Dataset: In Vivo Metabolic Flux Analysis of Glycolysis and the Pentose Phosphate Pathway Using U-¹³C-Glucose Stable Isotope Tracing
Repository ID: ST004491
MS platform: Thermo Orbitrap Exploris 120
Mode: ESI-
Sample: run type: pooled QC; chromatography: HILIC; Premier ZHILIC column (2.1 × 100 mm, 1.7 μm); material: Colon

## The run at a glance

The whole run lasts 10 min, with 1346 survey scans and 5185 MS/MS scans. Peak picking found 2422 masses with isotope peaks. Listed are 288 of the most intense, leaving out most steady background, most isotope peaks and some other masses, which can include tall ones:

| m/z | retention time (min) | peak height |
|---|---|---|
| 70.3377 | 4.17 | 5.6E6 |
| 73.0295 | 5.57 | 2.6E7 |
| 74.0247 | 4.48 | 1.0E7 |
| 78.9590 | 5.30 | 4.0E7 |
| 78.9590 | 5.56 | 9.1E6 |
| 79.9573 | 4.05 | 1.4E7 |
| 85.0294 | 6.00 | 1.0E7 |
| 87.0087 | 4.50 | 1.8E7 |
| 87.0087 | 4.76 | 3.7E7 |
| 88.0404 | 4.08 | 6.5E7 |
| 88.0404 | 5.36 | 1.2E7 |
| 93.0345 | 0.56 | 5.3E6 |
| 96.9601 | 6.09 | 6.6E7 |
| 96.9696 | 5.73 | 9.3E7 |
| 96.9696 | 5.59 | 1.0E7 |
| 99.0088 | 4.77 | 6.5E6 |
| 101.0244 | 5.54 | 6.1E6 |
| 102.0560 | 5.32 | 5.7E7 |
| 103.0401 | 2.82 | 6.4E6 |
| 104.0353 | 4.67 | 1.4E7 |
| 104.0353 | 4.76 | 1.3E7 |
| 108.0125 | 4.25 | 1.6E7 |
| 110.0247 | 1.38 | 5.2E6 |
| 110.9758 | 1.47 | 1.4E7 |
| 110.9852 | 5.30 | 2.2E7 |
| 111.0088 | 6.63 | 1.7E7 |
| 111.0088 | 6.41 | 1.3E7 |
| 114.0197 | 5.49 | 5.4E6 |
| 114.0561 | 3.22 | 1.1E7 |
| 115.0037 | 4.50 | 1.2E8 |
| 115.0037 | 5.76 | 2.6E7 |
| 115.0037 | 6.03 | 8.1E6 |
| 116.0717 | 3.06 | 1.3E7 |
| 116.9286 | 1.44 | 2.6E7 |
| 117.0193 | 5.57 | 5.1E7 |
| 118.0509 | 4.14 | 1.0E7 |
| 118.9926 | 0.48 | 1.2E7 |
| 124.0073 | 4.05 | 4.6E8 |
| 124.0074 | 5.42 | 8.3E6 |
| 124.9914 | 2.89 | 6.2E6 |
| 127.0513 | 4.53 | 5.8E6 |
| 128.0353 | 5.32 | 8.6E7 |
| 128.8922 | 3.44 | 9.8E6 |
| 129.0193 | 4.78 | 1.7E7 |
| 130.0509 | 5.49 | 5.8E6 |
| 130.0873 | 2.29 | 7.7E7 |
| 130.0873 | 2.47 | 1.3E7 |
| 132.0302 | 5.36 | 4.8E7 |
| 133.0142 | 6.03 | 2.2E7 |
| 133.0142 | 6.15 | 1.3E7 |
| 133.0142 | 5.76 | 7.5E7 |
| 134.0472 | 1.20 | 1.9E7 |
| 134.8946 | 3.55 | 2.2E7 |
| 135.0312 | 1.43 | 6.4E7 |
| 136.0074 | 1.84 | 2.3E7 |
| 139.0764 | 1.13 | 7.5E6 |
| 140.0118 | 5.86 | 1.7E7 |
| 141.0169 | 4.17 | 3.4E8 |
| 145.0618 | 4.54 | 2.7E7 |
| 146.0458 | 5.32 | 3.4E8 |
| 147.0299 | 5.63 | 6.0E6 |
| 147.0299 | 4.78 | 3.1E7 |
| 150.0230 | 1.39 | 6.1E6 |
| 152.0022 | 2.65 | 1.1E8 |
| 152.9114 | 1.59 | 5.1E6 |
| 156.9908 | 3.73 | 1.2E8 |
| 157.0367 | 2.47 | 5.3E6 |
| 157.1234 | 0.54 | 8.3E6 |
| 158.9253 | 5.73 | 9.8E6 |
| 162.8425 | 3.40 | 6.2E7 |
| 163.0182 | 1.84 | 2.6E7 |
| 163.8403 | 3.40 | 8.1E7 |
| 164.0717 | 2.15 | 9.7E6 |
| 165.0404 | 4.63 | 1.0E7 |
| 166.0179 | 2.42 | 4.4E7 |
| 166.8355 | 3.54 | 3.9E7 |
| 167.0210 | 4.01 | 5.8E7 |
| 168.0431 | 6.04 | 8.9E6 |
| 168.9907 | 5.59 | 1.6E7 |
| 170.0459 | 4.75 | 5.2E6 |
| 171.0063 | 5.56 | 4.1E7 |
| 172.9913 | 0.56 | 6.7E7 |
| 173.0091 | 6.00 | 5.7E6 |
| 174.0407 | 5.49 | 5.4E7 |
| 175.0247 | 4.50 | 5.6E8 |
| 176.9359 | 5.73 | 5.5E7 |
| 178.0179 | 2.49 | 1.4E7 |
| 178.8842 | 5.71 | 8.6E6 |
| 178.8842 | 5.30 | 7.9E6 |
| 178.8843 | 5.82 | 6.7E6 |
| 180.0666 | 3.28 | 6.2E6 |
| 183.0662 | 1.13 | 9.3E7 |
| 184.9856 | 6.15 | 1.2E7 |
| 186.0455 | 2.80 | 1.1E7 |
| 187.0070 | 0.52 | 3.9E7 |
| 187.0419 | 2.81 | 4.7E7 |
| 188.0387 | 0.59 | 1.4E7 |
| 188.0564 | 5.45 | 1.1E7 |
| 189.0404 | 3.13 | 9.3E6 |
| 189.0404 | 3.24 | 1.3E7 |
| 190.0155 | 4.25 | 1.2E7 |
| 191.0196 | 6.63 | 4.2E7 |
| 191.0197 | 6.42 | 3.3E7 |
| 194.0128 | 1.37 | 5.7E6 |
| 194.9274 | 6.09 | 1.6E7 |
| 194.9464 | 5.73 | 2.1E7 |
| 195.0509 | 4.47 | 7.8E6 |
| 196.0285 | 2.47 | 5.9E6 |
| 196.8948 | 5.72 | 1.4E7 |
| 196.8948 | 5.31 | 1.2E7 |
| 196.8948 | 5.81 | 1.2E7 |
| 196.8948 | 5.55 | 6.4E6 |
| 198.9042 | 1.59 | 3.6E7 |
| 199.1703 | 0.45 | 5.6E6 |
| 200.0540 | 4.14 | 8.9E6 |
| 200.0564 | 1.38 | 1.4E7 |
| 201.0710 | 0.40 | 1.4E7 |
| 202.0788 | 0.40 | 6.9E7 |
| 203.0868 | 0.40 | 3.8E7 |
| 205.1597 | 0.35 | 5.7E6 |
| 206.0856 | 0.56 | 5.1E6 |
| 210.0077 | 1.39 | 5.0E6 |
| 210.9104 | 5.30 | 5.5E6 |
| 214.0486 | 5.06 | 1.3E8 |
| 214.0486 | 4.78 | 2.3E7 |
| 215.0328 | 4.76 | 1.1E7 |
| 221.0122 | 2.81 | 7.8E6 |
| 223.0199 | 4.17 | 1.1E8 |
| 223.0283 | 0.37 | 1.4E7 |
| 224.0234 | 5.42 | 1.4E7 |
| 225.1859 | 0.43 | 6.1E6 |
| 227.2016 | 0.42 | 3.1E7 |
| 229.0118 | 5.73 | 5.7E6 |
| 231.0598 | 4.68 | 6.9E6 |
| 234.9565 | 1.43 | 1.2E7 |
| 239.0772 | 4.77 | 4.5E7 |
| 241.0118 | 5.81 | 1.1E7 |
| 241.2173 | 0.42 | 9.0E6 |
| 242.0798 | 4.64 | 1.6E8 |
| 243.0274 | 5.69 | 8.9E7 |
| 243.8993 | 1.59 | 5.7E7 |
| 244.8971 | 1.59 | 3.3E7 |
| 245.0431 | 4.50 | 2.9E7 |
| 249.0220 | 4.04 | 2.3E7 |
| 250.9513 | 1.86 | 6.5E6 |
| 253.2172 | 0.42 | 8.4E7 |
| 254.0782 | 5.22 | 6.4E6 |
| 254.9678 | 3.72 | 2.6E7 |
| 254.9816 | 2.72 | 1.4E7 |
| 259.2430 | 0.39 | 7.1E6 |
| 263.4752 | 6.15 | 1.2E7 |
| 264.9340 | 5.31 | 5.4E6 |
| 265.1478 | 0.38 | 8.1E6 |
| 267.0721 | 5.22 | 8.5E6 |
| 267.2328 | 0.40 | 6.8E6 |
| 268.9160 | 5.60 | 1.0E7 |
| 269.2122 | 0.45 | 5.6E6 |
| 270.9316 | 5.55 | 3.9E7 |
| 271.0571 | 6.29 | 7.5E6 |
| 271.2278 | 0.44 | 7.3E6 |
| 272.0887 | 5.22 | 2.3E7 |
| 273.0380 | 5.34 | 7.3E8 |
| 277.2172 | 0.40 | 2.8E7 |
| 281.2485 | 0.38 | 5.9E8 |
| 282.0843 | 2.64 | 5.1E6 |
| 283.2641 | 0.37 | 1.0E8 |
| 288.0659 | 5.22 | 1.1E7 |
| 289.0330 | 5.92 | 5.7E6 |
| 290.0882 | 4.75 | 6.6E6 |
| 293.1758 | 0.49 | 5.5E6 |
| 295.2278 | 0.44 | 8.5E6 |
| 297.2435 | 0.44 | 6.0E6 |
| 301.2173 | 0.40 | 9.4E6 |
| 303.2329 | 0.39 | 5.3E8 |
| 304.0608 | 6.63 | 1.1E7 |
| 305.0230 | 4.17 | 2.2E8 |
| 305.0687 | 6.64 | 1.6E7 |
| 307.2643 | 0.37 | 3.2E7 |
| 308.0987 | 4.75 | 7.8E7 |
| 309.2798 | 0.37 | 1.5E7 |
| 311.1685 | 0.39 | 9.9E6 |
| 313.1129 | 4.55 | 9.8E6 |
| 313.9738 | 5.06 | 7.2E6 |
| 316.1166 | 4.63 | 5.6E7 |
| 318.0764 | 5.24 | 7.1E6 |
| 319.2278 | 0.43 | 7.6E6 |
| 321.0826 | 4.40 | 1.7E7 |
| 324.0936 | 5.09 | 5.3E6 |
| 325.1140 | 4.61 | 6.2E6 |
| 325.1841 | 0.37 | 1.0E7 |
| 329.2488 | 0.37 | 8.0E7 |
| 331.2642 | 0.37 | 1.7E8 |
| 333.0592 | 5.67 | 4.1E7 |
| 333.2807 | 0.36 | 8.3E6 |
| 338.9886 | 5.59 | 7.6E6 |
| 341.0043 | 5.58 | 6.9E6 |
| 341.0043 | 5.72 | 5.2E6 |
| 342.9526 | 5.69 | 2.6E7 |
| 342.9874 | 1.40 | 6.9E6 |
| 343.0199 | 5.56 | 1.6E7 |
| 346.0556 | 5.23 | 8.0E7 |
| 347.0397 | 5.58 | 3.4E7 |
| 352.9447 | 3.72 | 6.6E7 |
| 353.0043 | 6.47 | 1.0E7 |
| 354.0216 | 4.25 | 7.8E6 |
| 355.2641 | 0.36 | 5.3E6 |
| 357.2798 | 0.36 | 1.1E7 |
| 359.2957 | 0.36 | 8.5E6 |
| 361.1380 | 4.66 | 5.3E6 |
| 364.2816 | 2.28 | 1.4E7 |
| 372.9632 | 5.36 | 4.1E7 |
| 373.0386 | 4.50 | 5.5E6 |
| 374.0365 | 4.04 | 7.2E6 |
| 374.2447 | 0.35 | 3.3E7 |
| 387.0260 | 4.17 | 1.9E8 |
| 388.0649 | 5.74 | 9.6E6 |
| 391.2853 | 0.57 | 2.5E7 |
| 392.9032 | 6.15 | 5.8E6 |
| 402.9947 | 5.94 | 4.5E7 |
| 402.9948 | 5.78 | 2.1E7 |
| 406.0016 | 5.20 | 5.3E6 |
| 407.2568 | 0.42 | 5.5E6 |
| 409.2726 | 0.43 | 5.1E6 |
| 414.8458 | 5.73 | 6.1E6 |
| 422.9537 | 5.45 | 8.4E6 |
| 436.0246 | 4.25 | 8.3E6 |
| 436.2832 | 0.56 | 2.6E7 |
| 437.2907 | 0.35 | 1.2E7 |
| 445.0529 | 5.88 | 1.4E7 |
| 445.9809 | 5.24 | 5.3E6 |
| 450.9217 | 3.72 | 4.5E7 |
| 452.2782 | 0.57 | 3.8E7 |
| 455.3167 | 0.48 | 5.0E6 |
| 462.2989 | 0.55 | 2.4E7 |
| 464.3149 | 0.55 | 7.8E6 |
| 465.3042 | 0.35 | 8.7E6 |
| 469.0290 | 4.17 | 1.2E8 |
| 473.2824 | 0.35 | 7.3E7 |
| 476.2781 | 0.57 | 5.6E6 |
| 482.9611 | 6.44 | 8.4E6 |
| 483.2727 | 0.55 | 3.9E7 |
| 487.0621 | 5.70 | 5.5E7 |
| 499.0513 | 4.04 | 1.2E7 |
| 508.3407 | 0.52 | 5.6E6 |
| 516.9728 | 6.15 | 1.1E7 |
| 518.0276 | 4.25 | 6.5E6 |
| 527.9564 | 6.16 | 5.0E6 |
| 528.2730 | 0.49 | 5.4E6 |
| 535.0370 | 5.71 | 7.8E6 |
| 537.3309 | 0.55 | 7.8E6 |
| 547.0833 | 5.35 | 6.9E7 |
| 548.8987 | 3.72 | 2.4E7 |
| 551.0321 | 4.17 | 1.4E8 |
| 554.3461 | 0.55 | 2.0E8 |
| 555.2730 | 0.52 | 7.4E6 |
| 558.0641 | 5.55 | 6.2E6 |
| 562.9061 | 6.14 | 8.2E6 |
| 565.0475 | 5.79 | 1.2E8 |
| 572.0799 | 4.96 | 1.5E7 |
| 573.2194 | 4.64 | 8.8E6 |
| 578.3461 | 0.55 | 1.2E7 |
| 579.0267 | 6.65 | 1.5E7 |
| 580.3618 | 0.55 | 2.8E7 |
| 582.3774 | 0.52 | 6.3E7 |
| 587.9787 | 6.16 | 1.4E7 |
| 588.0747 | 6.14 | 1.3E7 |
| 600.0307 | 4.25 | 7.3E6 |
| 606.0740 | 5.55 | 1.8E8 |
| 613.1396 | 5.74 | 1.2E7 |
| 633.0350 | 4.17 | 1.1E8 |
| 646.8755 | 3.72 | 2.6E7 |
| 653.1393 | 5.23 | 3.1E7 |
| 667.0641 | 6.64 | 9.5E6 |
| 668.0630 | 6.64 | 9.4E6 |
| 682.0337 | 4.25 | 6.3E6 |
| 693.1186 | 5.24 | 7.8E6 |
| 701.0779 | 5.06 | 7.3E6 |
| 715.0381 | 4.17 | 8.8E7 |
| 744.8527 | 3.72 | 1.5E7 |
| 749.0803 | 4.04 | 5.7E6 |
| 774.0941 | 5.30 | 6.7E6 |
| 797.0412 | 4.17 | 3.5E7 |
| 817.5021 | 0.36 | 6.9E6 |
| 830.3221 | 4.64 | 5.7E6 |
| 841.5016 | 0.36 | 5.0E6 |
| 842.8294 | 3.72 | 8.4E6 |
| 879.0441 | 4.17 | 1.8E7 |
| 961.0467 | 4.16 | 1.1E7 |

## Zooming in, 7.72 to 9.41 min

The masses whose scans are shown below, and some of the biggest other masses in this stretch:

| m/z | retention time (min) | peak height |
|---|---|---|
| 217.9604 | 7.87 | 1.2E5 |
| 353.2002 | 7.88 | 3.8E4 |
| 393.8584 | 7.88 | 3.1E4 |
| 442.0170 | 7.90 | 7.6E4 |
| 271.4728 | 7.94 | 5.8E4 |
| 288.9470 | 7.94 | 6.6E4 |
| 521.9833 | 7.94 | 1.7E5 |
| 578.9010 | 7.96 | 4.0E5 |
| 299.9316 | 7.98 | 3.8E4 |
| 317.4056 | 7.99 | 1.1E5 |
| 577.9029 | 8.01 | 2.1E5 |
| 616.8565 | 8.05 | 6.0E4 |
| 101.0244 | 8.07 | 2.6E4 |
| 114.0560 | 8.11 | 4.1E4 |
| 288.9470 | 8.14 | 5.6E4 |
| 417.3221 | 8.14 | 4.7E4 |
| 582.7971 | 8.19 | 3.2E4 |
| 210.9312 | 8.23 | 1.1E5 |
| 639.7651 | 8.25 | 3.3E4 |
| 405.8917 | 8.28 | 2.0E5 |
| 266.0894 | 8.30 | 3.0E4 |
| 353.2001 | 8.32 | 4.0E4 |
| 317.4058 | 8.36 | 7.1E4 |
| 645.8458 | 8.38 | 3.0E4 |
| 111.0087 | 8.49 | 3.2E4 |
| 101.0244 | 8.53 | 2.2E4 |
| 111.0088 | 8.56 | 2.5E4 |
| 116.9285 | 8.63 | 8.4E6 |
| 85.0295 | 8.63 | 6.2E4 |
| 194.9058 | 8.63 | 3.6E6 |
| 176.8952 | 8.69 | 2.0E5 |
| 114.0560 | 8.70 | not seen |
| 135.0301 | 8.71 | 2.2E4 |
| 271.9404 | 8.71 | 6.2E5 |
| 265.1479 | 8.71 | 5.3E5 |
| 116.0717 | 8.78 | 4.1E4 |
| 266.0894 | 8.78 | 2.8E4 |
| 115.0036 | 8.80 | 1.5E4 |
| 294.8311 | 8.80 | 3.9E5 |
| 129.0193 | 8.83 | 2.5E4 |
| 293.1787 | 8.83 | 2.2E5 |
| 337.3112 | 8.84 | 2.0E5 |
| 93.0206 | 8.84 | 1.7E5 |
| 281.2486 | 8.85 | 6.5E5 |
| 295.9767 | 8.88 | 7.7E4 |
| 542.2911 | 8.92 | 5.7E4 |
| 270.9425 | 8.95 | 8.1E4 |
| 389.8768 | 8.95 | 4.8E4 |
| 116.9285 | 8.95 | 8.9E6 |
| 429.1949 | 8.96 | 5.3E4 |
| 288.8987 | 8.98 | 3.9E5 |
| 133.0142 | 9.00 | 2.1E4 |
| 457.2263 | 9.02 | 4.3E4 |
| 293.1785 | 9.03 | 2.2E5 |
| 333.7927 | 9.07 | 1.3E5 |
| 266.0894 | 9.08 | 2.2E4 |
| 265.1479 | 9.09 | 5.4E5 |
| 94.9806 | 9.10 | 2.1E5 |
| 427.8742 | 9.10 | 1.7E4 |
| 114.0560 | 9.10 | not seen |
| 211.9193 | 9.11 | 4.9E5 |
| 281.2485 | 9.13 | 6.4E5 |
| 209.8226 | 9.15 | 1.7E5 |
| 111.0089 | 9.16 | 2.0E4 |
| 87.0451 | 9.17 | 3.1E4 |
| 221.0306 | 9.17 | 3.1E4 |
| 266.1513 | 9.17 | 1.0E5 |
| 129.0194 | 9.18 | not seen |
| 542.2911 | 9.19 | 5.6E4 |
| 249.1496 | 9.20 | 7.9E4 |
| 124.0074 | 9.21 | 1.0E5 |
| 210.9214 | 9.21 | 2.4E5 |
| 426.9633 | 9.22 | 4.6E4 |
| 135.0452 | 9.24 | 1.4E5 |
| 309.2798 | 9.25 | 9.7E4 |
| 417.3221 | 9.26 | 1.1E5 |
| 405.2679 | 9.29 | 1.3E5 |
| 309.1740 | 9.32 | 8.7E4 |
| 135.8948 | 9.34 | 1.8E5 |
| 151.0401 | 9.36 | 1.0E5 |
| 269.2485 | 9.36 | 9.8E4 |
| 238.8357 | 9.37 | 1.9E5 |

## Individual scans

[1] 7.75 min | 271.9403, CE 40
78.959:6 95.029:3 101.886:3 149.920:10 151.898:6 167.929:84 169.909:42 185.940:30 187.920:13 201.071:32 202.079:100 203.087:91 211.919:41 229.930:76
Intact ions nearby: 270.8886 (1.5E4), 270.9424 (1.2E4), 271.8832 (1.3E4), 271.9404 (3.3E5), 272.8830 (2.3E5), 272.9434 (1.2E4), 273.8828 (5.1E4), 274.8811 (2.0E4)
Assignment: Mass differences fit C2H2O to 229.930, C2H4O2 to 211.919, C3H2O3 to 185.940.

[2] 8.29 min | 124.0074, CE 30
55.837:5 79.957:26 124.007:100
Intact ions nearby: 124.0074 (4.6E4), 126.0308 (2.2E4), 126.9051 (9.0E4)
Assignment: Likely Taurine, NCCS(=O)(=O)O (C2H7NO3S, [M-H]-). This scan alone may not settle the call. Estimated probability 0.86.
Possible structures for C2H7NO3S [M-H]- (probability): Taurine, NCCS(=O)(=O)O: 0.86; dimethylsulfamic acid, CN(C)S(=O)(=O)O: 0.03; something else: 0.11

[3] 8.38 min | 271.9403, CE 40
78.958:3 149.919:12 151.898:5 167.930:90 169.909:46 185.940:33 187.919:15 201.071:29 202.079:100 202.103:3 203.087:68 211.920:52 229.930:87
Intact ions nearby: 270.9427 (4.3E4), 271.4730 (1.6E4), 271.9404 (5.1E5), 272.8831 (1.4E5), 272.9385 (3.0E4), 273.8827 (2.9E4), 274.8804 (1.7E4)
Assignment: Mass differences fit C2H2O to 229.930, C2H4O2 to 211.920, C3H2O3 to 185.940.

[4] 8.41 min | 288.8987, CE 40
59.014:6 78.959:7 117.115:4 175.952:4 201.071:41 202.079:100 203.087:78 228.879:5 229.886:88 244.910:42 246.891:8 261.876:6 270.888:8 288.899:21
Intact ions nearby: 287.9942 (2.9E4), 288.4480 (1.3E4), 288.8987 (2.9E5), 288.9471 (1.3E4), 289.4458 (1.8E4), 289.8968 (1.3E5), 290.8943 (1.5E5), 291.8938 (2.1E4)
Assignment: Mass differences fit CO2 to 244.910. Low-mass fragments fit 59.014 C2H3O2-.

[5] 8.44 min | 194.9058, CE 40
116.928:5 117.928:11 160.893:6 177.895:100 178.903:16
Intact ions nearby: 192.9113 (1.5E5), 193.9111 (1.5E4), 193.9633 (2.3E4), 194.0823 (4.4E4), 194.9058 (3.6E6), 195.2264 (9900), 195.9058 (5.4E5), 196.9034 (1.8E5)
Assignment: Likely inorganic or metal-containing ion. Estimated probability 0.80.

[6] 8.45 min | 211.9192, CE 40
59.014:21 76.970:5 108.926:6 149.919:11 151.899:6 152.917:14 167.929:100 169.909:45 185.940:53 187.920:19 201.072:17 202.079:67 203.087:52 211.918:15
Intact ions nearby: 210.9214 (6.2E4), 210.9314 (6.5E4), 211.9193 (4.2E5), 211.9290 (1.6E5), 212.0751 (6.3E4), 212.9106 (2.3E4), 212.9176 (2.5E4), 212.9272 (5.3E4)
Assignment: Likely inorganic or metal-containing ion. Estimated probability 0.80.

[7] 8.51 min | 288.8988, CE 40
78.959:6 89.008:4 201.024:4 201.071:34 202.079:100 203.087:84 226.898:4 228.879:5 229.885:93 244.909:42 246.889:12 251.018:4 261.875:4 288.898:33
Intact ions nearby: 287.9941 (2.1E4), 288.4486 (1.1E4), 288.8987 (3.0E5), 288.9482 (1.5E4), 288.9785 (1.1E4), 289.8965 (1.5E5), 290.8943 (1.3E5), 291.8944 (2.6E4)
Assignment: Mass differences fit C2H2O to 246.889, CO2 to 244.909.

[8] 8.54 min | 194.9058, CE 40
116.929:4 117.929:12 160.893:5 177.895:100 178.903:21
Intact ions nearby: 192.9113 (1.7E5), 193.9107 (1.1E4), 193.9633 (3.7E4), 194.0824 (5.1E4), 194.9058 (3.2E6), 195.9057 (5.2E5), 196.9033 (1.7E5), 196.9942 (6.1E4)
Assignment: Likely inorganic or metal-containing ion. Estimated probability 0.80.

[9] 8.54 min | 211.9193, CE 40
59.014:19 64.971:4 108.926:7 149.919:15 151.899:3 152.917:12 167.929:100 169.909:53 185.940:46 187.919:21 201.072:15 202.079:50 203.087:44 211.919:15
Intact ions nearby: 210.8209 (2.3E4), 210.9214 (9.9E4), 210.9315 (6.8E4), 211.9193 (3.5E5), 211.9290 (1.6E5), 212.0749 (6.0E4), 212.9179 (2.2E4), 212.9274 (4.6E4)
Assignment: Likely inorganic or metal-containing ion. Estimated probability 0.80.

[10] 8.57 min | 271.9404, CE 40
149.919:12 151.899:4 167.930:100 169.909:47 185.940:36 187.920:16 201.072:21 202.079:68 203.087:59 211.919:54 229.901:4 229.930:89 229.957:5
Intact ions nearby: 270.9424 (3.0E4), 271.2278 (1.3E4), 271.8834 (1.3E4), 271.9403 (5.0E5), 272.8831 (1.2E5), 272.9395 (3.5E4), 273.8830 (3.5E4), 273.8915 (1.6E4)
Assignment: Mass differences fit C2H2O to 229.930, C2H4O2 to 211.919, C3H2O3 to 185.940.

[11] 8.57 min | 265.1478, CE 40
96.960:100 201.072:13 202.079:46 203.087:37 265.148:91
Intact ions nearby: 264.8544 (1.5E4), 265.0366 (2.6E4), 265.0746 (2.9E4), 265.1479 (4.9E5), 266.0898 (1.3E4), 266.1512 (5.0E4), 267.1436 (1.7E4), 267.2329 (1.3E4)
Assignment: [M-H]- of C12H26O4S; probably Dodecyl sulfate, CCCCCCCCCCCCOS(=O)(=O)O or a near isomer. Estimated probability 0.84. Likely class: Organic sulfuric acids and derivatives.
Annotated peaks: 96.960: HO4S-; 265.148: precursor

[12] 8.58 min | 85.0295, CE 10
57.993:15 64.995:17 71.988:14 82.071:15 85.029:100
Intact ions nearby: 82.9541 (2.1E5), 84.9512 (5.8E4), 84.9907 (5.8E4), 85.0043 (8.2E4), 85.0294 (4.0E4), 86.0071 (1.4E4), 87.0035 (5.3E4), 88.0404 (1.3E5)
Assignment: Ion formula probably C4H5O2-. The spectrum may be mixed.

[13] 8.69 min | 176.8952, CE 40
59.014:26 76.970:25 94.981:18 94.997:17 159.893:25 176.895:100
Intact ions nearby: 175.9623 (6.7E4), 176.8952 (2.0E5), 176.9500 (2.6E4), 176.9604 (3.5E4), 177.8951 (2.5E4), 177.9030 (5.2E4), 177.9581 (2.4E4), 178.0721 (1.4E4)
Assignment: Likely inorganic or metal-containing ion. Estimated probability 0.65.

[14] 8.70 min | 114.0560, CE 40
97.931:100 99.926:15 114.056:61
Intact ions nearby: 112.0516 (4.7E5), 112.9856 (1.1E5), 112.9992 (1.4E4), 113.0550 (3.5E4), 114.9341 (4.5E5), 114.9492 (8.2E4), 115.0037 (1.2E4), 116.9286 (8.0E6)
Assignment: Likely formula C5H9NO2 ([M-H]-, ion C5H8NO2-). Some main peaks are unassigned, so the spectrum may be mixed.

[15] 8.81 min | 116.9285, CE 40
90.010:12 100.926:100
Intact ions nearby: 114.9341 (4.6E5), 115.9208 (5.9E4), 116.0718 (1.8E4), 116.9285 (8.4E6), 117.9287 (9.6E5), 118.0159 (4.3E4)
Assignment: Likely inorganic or metal-containing ion. This scan alone may not settle the call. Estimated probability 0.78.

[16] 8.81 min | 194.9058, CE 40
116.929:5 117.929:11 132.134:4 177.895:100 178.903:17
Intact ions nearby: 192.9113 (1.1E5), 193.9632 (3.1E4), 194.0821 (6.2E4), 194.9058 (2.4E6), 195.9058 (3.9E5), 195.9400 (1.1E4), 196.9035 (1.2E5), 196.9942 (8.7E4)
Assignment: Likely inorganic or metal-containing ion. Estimated probability 0.80.

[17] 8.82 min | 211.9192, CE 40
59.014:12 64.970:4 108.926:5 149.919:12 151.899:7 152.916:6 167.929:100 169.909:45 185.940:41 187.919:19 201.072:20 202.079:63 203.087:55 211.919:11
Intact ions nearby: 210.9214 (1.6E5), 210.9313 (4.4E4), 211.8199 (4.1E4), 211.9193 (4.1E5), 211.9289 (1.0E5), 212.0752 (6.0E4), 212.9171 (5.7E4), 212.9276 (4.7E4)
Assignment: Likely inorganic or metal-containing ion. Estimated probability 0.80.

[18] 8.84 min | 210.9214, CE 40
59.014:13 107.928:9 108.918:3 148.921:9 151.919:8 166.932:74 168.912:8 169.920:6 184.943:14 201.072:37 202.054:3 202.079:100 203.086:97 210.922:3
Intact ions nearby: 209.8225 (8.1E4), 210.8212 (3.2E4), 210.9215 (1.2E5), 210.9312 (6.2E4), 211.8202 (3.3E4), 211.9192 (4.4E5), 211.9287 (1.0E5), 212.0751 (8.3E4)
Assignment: Mass differences fit CO2 to 166.932.

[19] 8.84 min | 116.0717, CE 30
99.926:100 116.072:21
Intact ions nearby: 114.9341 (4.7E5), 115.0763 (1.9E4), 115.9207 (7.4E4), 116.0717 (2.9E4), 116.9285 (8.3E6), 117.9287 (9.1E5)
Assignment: Ion formula probably C5H10NO2-. Some main peaks are unassigned, so the spectrum may be mixed. The spectrum may be mixed.

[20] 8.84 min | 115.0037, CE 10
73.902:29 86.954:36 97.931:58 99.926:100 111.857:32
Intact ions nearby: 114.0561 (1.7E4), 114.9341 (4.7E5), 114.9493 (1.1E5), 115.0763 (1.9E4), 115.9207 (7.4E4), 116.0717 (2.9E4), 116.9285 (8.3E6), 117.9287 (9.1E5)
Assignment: Composition C4H3O4-; not identified further.

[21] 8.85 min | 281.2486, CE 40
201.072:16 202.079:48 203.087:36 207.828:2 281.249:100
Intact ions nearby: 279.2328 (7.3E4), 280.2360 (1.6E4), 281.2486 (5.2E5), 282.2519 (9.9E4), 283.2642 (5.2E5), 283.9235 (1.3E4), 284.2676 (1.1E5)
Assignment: Composition C18H33O2-; not identified further.

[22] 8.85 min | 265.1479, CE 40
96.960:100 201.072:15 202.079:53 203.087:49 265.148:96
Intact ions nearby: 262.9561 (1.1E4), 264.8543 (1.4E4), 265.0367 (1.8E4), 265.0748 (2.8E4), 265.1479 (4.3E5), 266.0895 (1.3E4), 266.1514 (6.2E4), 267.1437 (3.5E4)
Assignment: [M-H]- of C12H26O4S; probably Dodecyl sulfate, CCCCCCCCCCCCOS(=O)(=O)O or a near isomer.

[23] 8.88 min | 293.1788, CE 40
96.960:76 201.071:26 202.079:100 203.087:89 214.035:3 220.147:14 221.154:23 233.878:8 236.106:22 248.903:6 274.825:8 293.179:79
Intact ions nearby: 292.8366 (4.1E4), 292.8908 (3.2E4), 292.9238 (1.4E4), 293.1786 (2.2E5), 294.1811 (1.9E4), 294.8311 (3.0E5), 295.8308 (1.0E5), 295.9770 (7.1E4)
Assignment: Likely copper adduct ion: CuC14H32NO-. Estimated probability 0.62.

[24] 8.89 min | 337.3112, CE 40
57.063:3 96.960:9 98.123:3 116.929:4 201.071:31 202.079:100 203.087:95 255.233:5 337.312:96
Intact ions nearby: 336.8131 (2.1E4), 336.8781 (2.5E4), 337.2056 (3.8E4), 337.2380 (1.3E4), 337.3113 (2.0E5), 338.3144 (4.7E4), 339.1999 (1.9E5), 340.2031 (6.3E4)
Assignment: Composition C22H41O2-; not identified further. Some main peaks are unassigned, so the spectrum may be mixed.

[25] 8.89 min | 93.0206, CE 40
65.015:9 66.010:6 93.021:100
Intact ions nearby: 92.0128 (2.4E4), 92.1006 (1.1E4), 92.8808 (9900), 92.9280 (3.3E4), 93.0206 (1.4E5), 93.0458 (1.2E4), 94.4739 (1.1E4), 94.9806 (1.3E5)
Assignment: Likely formula C3H2N4 ([M-H]-, ion C3HN4-).

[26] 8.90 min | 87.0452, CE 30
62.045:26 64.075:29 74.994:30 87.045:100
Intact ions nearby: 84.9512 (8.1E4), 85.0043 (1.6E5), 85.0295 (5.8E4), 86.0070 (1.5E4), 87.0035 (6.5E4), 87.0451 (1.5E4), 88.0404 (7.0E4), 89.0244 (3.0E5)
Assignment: Ion formula probably C4H7O2-. The spectrum may be mixed.

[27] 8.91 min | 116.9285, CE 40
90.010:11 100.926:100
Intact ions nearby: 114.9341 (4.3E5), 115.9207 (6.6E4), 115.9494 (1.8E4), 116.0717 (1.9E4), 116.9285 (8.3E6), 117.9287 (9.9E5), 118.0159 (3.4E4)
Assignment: Likely inorganic or metal-containing ion. This scan alone may not settle the call. Estimated probability 0.73.

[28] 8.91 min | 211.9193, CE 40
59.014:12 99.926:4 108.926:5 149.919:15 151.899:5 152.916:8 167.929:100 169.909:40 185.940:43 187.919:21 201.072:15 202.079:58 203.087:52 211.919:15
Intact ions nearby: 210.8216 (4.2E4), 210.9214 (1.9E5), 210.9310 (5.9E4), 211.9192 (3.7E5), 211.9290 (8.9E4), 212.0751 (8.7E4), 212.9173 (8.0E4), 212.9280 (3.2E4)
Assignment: Likely inorganic or metal-containing ion. Estimated probability 0.80.

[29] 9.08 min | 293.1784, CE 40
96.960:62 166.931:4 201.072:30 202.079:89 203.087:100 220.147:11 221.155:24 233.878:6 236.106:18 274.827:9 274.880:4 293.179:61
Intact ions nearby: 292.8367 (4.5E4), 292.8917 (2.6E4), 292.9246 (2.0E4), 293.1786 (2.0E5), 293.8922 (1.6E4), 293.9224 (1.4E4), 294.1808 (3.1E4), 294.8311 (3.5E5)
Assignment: Likely copper adduct ion: CuC14H32NO-. Estimated probability 0.62.

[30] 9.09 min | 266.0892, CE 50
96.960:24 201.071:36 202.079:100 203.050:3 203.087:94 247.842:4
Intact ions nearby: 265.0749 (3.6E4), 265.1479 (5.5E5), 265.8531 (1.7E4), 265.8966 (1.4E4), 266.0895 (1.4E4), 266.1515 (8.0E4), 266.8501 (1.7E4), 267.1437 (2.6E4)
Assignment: Ion formula probably C10H12N5O4-. Some main peaks are unassigned, so the spectrum may be mixed. The spectrum may be mixed.

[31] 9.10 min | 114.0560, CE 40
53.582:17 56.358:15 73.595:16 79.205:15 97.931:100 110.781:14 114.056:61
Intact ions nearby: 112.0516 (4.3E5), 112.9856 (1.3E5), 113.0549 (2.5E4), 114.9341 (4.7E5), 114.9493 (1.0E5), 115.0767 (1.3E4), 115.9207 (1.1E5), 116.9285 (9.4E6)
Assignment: Ion formula probably C5H8NO2-. This scan alone may not settle the call. Some main peaks are unassigned, so the spectrum may be mixed.

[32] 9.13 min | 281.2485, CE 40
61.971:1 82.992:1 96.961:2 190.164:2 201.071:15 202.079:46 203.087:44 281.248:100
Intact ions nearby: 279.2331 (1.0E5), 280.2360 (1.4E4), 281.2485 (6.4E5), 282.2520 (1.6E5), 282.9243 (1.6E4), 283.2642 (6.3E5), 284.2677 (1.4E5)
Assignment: Composition C18H33O2-; not identified further. Some main peaks are unassigned, so the spectrum may be mixed.

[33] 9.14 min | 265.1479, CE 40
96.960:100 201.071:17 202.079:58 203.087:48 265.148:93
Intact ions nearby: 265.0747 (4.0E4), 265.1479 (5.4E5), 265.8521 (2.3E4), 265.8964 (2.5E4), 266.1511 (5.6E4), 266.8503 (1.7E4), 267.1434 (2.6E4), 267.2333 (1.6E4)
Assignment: [M-H]- of C12H26O4S; probably Dodecyl sulfate, CCCCCCCCCCCCOS(=O)(=O)O or a near isomer.

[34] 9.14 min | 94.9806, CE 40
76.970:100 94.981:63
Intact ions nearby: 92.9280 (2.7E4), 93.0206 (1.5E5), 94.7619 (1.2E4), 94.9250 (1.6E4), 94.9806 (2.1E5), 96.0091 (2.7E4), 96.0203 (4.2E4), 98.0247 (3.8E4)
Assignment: Likely inorganic or metal-containing ion. This scan alone may not settle the call. Estimated probability 0.78.

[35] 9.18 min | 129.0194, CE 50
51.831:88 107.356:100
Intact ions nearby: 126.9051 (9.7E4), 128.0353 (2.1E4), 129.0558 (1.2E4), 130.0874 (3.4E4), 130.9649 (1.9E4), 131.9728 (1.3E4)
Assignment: Ion formula probably C5H5O4-. This scan alone may not settle the call. Some main peaks are unassigned, so the spectrum may be mixed.

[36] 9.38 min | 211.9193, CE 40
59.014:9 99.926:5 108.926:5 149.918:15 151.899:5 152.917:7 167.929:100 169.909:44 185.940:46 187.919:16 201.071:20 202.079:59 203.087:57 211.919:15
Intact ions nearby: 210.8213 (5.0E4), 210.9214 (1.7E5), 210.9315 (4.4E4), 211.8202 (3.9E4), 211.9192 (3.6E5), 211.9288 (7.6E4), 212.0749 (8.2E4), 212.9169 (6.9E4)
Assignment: Likely inorganic or metal-containing ion. Estimated probability 0.80.

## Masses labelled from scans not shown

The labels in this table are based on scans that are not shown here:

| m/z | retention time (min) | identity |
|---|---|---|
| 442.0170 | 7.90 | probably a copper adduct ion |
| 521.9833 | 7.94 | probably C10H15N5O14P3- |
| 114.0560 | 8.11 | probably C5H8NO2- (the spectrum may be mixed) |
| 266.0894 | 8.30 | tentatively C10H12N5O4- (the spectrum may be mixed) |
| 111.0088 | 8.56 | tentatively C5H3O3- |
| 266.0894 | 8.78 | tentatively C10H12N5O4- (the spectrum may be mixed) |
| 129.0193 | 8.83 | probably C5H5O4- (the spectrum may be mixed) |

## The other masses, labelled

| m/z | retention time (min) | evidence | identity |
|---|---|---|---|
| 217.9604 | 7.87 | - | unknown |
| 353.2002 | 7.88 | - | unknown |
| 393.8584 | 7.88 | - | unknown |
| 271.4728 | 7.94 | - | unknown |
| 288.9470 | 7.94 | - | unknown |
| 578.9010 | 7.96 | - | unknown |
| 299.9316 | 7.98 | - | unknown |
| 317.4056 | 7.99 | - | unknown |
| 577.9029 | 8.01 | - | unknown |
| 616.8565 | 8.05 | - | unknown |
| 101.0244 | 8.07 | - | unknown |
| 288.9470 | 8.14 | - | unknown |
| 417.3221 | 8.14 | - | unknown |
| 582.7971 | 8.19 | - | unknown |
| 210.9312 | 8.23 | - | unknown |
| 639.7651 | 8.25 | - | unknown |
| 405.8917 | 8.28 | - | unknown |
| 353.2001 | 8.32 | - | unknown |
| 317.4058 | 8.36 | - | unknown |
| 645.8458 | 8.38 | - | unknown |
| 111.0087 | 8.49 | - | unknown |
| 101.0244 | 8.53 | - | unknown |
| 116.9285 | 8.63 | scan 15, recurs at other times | probably an inorganic or metal-containing ion (perhaps background, or a peak's tail) |
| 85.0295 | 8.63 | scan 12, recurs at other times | tentatively C4H5O2- (the spectrum may be mixed) (perhaps background, or a peak's tail) |
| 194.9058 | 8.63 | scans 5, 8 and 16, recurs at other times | probably an inorganic or metal-containing ion (perhaps background, or a peak's tail) |
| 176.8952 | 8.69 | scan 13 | probably an inorganic or metal-containing ion |
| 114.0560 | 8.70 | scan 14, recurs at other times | probably C5H9NO2 [M-H]- (the spectrum may be mixed) (not in the survey scan, so doubtful) (perhaps background, or a peak's tail) |
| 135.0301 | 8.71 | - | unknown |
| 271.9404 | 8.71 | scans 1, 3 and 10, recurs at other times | unknown (perhaps background, or a peak's tail) |
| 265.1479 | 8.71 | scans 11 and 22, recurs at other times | likely Dodecyl sulfate or an isomer, C12H26O4S [M-H]-, usually a lab contaminant (perhaps background, or a peak's tail) |
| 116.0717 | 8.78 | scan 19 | tentatively C5H10NO2- (the spectrum may be mixed) |
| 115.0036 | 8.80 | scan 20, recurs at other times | probably C4H3O4- (perhaps background, or a peak's tail) |
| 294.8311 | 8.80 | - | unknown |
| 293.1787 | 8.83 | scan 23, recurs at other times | probably a copper adduct ion (perhaps background, or a peak's tail) |
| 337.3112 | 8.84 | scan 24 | probably C22H41O2- (the spectrum may be mixed) |
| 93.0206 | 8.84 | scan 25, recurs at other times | probably C3H2N4 [M-H]- (perhaps background, or a peak's tail) |
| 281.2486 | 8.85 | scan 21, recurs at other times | probably C18H33O2- (perhaps background, or a peak's tail) |
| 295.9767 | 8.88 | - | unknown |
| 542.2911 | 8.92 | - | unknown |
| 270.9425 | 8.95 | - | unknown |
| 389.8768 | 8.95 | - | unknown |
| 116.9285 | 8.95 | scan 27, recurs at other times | probably an inorganic or metal-containing ion (perhaps background, or a peak's tail) |
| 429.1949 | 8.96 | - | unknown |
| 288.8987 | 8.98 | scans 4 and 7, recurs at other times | unknown (perhaps background, or a peak's tail) |
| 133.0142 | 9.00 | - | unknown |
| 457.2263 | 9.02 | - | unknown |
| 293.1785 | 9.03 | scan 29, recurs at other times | probably a copper adduct ion (perhaps background, or a peak's tail) |
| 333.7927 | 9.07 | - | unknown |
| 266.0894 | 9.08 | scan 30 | tentatively C10H12N5O4- (the spectrum may be mixed) |
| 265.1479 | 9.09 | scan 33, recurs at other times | likely Dodecyl sulfate or an isomer, C12H26O4S [M-H]-, usually a lab contaminant (perhaps background, or a peak's tail) |
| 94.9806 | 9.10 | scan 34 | probably an inorganic or metal-containing ion |
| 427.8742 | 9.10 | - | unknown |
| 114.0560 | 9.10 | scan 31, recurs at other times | tentatively C5H8NO2- (the spectrum may be mixed) (not in the survey scan, so doubtful) (perhaps background, or a peak's tail) |
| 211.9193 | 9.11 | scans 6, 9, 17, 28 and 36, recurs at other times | probably an inorganic or metal-containing ion (perhaps background, or a peak's tail) |
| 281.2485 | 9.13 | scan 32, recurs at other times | probably C18H33O2- (the spectrum may be mixed) (perhaps background, or a peak's tail) |
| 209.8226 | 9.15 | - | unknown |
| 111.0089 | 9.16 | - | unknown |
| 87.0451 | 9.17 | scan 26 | tentatively C4H7O2- (the spectrum may be mixed) |
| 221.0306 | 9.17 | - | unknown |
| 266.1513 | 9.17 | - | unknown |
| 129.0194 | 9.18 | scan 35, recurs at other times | tentatively C5H5O4- (the spectrum may be mixed) (not in the survey scan, so doubtful) (perhaps background, or a peak's tail) |
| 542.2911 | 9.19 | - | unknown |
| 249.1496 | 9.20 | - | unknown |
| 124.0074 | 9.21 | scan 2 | likely Taurine, C2H7NO3S [M-H]- |
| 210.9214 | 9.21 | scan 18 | unknown |
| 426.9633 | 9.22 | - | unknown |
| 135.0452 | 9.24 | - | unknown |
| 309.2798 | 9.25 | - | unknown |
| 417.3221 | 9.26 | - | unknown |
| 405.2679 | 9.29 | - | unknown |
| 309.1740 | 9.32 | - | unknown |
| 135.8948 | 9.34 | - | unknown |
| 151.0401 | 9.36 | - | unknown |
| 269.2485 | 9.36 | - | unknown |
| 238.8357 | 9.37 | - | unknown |